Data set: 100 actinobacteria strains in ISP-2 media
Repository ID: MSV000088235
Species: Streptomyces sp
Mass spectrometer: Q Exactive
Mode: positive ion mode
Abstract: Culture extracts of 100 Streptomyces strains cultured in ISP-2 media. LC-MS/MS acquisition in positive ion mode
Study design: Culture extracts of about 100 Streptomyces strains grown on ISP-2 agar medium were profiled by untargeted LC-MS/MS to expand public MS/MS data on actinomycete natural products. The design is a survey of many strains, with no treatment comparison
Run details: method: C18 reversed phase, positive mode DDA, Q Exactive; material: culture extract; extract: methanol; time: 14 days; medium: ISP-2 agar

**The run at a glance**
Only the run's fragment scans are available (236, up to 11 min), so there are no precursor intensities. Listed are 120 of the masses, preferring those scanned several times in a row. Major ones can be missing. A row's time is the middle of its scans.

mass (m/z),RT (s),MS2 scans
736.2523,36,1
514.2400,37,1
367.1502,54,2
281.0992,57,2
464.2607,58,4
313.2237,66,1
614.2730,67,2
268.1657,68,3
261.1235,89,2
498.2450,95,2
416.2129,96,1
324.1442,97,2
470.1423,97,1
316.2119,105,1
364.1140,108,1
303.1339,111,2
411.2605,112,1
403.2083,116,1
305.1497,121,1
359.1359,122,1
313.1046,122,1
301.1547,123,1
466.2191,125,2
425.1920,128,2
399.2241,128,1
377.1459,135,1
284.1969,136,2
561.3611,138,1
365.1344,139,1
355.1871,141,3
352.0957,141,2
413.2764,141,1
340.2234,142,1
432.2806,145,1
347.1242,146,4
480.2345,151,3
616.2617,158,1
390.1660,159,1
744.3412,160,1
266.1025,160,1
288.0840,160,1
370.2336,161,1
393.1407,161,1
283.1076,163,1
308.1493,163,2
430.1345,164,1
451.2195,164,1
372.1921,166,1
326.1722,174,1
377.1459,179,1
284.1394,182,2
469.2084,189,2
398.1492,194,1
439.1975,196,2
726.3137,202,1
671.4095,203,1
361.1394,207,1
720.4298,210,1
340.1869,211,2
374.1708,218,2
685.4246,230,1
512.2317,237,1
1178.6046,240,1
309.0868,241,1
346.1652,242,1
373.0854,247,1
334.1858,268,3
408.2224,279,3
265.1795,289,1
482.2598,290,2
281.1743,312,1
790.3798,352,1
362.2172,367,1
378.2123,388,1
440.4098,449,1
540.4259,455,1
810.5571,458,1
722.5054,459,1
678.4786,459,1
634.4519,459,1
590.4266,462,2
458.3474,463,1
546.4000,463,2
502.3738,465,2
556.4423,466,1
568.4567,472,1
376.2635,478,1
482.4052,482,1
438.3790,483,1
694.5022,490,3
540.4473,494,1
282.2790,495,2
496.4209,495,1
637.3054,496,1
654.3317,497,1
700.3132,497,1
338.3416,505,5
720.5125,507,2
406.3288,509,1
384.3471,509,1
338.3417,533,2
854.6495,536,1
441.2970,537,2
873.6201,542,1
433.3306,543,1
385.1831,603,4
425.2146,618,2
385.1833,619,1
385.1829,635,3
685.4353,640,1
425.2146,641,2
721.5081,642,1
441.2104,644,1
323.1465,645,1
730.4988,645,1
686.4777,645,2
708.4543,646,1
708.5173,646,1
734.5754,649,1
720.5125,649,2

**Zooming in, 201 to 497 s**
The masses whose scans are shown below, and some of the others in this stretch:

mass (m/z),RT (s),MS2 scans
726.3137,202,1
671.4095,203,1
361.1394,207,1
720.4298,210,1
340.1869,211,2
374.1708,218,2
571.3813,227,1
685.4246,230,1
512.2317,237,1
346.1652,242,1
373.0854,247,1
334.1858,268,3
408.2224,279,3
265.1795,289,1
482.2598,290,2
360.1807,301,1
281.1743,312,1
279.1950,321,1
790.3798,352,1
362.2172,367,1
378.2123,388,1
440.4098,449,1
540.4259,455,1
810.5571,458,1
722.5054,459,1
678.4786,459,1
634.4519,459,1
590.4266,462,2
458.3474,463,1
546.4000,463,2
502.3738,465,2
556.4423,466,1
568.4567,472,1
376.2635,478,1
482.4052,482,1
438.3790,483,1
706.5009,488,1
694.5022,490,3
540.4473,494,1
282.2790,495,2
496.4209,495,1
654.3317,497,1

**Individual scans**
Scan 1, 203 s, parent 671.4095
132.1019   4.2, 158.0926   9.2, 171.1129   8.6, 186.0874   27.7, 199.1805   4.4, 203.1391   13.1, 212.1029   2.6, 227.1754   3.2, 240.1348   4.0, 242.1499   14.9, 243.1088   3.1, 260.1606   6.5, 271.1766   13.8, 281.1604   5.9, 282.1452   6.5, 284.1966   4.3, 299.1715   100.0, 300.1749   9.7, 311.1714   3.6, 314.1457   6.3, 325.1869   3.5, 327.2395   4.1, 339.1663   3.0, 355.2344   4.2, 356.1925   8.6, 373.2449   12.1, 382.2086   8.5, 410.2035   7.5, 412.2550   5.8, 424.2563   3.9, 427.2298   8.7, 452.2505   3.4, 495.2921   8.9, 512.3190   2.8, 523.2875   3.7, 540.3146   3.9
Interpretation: Tentative composition C30H55N8O9+. Estimated probability 0.59.
Ranked candidates for C30H54N8O9 [M+H]+: CCC(C)C(NC(=O)C(CCC(N)=O)NC(=O)C(CC(C)C)NC(=O)CNC(=O)C(CC(C)C)NC(=O)C(N)CCC(N)=O)C(=O)O (in silico) (11%); not listed (89%)

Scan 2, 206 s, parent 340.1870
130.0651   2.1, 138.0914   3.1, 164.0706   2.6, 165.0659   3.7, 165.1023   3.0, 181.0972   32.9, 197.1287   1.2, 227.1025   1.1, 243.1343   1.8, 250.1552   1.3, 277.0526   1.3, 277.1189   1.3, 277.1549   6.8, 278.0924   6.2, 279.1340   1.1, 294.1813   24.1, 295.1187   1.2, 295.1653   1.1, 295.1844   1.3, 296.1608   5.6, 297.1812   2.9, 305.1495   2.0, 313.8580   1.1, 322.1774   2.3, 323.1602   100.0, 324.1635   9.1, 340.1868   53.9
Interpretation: Likely formula C16H25N3O5 ([M+H]+, ion C16H26N3O5+). Estimated probability 0.72.

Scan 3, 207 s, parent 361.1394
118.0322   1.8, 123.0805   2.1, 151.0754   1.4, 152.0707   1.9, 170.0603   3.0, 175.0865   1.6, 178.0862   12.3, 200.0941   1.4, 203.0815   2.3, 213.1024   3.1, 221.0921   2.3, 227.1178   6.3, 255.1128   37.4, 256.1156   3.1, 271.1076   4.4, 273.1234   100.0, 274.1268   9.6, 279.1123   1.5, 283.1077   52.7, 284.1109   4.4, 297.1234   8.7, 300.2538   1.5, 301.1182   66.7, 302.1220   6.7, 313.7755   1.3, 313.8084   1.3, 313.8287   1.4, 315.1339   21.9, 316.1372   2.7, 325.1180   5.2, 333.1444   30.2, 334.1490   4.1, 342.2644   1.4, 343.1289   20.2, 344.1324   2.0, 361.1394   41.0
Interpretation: Fragments: 301.1182 C16H17N2O4+, 273.1234 C15H17N2O3+. Likely formula C18H20N2O6 ([M+H]+, ion C18H21N2O6+). Estimated probability 0.96.
Ranked candidates for C18H20N2O6 [M+H]+: CC1=C(CCC(=O)O)C(=Cc2[nH]c(C=O)c(C)c2CCC(=O)O)NC1=O (in silico) (9%); Cc1c(-c2[nH]c(C=O)c(CCC(=O)O)c2C)[nH]c(C=O)c1CCC(=O)O (in silico) (3%); Cc1c(C=O)[nH]c(-c2[nH]c(C=O)c(C)c2CCC(=O)O)c1CCC(=O)O (in silico) (3%); not listed (85%)

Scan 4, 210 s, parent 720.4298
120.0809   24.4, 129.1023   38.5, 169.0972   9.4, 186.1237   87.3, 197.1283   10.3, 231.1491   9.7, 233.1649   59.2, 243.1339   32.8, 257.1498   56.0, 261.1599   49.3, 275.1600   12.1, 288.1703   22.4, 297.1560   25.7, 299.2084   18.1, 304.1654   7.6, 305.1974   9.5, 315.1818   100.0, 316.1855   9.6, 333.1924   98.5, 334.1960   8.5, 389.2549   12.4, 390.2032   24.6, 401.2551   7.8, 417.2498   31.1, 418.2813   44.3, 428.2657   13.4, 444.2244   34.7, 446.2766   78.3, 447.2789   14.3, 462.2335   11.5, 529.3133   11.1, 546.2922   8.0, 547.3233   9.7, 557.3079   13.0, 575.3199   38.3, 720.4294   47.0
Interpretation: By mass alone: 129.1023 C6H13N2O+, 120.0809 C8H10N+. Possible markers: 120.0809 (phenylalanine immonium).

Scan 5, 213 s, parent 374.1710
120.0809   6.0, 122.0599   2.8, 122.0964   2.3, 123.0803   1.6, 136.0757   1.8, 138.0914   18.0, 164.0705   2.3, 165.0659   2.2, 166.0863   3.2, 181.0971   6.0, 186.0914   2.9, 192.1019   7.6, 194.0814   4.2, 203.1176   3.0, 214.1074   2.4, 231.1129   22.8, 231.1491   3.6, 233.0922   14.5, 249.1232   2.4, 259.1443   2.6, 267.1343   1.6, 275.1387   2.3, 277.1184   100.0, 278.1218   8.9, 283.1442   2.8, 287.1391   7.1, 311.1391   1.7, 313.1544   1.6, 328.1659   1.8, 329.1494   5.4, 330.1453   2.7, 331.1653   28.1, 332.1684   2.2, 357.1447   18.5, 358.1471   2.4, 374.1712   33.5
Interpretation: Likely formula C19H23N3O5 ([M+H]+, ion C19H24N3O5+). Estimated probability 0.83.

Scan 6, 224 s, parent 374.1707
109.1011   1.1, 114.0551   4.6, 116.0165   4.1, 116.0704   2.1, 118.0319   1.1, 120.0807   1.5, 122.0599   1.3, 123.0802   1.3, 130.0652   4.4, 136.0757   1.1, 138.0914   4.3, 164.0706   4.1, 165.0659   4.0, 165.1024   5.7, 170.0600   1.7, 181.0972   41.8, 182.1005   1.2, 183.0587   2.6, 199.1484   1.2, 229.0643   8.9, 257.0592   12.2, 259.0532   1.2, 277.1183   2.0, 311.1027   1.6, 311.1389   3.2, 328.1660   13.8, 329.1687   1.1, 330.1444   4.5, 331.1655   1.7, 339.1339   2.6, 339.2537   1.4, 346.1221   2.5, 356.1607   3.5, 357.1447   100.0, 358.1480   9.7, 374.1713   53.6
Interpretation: Assigned product ions: 357.1447 C19H21N2O5+, 328.1660 C18H22N3O3+, 181.0972 C9H13N2O2+. Ion formula C19H24N3O5+; adduct and structure open. Estimated probability 0.98.

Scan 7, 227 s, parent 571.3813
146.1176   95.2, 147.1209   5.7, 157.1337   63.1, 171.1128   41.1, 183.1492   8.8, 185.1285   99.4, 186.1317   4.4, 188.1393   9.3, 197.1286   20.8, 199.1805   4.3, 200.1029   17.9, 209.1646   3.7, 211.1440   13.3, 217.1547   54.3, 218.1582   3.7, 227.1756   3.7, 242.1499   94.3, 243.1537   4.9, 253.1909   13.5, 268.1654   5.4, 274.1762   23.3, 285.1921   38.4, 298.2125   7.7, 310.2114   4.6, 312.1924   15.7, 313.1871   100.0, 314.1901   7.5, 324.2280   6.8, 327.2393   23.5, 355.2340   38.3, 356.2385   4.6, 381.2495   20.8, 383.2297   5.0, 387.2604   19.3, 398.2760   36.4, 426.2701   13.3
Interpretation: Tentative composition C27H51N6O7+. Estimated probability 0.83.
Ranked candidates for C27H50N6O7 [M+H]+: CC(C)CC(N)C(=O)NC(C)C(=O)NC(CC(C)C)C(=O)NC(C)C(=O)NC(CC(C)C)C(=O)NC(C)C(=O)O (4%); CC(C)CC(NC(=O)C(C)N)C(=O)NC(CC(C)C)C(=O)NC(C)C(=O)NC(CC(C)C)C(=O)NC(C)C(=O)O (4%); CC(C)CC(NC(=O)C(CC(C)C)NC(=O)C(C)NC(=O)C(CC(C)C)NC(=O)C(C)NC(=O)C(C)N)C(=O)O (3%); not listed (89%)

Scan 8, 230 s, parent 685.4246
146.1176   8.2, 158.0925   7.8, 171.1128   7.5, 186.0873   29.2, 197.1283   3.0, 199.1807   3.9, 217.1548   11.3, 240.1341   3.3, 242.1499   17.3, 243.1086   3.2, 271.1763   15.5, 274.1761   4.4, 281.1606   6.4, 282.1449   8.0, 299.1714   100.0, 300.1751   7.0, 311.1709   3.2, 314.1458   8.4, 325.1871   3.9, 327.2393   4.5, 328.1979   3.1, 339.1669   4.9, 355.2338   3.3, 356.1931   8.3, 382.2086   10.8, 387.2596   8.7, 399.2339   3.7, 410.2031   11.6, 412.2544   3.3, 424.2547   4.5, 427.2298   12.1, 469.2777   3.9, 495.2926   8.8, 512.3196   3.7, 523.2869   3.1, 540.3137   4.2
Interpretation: Tentative composition C31H57N8O9+. Estimated probability 0.79.
Ranked candidates for C31H56N8O9 [M+H]+: CCC(C)C(N)C(=O)NC(C)C(=O)NCC(=O)NC(CCC(N)=O)C(=O)NC(C(=O)NC(C(=O)NC(C(=O)O)C(C)C)C(C)C)C(C)C (9%); COC(=O)C(CC(C)C)NC(=O)C(CCC(N)=O)NC(=O)C(CC(C)C)NC(=O)CNC(=O)C(CC(C)C)NC(=O)C(N)CCC(N)=O (in silico) (5%); not listed (86%)

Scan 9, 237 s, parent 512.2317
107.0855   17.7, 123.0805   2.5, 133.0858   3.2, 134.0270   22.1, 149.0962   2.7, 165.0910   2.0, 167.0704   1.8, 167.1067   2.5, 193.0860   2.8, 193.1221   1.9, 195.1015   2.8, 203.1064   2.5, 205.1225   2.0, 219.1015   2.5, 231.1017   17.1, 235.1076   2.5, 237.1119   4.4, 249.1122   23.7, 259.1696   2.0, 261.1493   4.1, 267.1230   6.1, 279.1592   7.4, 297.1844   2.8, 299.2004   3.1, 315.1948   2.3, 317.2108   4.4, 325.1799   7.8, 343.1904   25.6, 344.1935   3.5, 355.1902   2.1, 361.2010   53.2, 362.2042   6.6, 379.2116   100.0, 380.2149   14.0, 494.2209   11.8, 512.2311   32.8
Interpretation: Losses from the precursor: H2O to 494.2209. By mass alone: 107.0855 C8H11+.

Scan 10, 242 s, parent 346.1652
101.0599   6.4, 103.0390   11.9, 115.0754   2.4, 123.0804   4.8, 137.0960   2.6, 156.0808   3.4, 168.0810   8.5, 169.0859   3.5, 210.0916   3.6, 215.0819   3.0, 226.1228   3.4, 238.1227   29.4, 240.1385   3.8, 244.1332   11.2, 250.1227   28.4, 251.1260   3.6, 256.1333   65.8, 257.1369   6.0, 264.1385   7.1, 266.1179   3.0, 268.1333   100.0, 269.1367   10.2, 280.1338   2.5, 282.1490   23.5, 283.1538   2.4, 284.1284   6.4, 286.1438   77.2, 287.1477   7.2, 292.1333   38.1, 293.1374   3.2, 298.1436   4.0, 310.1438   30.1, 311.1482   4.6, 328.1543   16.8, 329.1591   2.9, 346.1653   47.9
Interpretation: Likely formula C19H23NO5 ([M+H]+, ion C19H24NO5+). Estimated probability 0.90.

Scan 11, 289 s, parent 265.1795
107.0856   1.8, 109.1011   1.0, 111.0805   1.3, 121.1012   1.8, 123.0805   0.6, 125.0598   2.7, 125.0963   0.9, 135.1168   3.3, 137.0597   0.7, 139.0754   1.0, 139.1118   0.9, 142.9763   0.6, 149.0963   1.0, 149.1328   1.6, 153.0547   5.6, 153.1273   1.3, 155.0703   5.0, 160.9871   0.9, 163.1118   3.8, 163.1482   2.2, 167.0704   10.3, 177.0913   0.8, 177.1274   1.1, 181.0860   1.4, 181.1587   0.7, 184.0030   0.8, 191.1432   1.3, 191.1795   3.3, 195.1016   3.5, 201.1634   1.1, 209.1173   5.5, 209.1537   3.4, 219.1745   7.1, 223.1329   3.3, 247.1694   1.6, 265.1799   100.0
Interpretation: Ion formula C16H25O3+; adduct and structure open. Estimated probability 0.99.

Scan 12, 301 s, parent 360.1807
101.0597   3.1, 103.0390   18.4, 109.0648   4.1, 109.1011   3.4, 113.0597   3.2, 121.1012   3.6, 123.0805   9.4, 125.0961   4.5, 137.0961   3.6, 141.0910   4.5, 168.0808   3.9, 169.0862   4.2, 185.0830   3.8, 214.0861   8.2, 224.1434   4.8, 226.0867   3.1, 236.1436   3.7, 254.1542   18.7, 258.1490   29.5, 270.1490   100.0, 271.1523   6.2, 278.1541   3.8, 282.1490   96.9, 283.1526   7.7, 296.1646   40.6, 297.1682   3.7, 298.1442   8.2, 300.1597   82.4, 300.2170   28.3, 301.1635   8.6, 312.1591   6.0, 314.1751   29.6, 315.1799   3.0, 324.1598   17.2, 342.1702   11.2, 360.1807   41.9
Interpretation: Fragments: 282.1490 C18H20NO2+, 270.1490 C17H20NO2+. Likely formula C20H25NO5 ([M+H]+, ion C20H26NO5+). Estimated probability 0.94.

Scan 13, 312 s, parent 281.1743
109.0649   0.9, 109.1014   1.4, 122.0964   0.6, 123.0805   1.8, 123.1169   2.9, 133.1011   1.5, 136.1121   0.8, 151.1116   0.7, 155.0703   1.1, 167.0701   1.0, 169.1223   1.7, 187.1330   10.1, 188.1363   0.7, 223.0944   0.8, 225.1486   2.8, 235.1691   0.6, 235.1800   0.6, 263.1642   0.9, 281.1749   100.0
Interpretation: Likely formula C16H24O4 ([M+H]+, ion C16H25O4+). Estimated probability 0.83.

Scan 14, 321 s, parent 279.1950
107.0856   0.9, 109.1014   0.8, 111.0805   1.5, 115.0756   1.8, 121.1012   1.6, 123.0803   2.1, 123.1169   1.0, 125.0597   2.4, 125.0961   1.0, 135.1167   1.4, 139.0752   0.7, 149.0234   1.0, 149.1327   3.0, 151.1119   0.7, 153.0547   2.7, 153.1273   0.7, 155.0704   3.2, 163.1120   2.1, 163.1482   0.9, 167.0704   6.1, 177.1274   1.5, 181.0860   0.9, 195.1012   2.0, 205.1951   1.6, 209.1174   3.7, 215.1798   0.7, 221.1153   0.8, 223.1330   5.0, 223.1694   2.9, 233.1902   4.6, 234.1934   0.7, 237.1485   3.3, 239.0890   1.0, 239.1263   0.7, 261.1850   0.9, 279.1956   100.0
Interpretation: Assigned ions: 233.1902 C16H25O+, 223.1330 C13H19O3+, 209.1174 C12H17O3+, 167.0704 C9H11O3+. Ion formula C17H27O3+; adduct and structure open. Estimated probability 0.99.

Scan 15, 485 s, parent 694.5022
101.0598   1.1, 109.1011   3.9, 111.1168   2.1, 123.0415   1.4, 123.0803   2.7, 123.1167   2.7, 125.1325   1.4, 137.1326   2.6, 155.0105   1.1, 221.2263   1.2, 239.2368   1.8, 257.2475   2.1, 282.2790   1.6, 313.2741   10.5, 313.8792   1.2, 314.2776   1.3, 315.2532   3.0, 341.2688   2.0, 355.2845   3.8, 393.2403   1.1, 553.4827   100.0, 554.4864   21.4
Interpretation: Ion formula C36H73NO9P+; adduct and structure open. Estimated probability 0.92.

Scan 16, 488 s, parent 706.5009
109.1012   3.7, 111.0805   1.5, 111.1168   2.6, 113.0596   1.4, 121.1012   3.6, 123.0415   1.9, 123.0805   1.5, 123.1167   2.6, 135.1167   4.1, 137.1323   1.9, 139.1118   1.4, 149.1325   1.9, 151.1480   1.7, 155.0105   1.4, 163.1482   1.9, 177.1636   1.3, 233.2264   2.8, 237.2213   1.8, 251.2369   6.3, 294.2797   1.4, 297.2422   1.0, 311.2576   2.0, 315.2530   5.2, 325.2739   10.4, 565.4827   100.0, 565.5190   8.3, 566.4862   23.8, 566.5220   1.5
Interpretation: Losses from the precursor: C2H8NO4P to 565.4827. Tentative composition C37H73NO9P+. This ion alone may not settle the call. Estimated probability 0.65.

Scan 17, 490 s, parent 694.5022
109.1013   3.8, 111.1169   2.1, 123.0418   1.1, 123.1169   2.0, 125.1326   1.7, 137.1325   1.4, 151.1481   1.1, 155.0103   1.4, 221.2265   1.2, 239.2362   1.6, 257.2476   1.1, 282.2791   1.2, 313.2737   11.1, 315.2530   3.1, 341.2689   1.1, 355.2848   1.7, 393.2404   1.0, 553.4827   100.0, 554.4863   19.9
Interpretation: Ion formula C36H73NO9P+; adduct and structure open. Estimated probability 0.92. Class: Glycerophospholipids.

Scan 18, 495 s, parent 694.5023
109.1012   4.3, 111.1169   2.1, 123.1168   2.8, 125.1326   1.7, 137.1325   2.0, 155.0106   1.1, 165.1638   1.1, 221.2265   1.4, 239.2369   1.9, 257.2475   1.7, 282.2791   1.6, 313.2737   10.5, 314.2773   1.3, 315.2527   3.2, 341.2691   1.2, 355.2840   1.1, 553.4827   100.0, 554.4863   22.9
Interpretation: Ion formula C36H73NO9P+; adduct and structure open. Estimated probability 0.92.

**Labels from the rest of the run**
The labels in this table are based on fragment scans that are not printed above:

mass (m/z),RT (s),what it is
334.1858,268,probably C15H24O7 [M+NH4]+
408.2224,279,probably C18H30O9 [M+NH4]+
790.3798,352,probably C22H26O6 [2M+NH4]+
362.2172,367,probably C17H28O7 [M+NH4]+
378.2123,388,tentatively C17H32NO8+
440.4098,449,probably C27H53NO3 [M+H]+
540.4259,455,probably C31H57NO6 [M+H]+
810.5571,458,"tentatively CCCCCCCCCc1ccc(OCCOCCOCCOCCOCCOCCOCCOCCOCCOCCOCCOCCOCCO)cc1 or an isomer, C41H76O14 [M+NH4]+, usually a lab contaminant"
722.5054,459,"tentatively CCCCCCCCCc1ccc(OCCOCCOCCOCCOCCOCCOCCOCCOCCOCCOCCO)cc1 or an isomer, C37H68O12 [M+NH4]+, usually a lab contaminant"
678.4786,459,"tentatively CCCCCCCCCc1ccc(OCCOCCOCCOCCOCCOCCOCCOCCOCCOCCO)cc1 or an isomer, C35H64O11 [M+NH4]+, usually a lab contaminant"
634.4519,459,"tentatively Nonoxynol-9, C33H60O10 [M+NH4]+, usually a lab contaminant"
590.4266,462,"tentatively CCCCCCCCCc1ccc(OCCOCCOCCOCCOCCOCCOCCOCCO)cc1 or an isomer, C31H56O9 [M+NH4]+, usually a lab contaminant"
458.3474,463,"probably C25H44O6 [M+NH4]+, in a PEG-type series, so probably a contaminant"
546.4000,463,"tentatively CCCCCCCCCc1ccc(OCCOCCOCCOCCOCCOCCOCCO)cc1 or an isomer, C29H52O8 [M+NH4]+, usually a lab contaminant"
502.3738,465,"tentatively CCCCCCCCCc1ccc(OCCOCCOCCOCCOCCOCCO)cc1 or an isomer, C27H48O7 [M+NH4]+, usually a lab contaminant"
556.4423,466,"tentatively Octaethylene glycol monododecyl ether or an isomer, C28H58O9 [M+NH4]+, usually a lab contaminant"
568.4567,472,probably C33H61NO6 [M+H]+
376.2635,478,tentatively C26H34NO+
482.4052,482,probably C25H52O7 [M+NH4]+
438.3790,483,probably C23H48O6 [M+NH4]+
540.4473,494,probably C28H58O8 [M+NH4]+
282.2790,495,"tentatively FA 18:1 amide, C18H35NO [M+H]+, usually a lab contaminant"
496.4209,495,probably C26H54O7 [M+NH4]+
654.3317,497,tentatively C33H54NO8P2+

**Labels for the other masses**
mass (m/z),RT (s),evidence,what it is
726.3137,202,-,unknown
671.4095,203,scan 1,tentatively C30H55N8O9+
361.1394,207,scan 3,probably C18H20N2O6 [M+H]+
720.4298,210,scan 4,unknown
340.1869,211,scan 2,probably C16H25N3O5 [M+H]+
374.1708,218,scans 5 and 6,probably C19H23N3O5 [M+H]+
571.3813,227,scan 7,tentatively C27H51N6O7+
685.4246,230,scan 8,tentatively C31H57N8O9+
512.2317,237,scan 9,unknown
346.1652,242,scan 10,probably C19H23NO5 [M+H]+
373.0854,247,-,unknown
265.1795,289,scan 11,C16H25O3+
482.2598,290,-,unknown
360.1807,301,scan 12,probably C20H25NO5 [M+H]+
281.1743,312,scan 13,probably C16H24O4 [M+H]+
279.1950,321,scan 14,C17H27O3+
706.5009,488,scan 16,tentatively C37H73NO9P+
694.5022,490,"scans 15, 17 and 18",C36H73NO9P+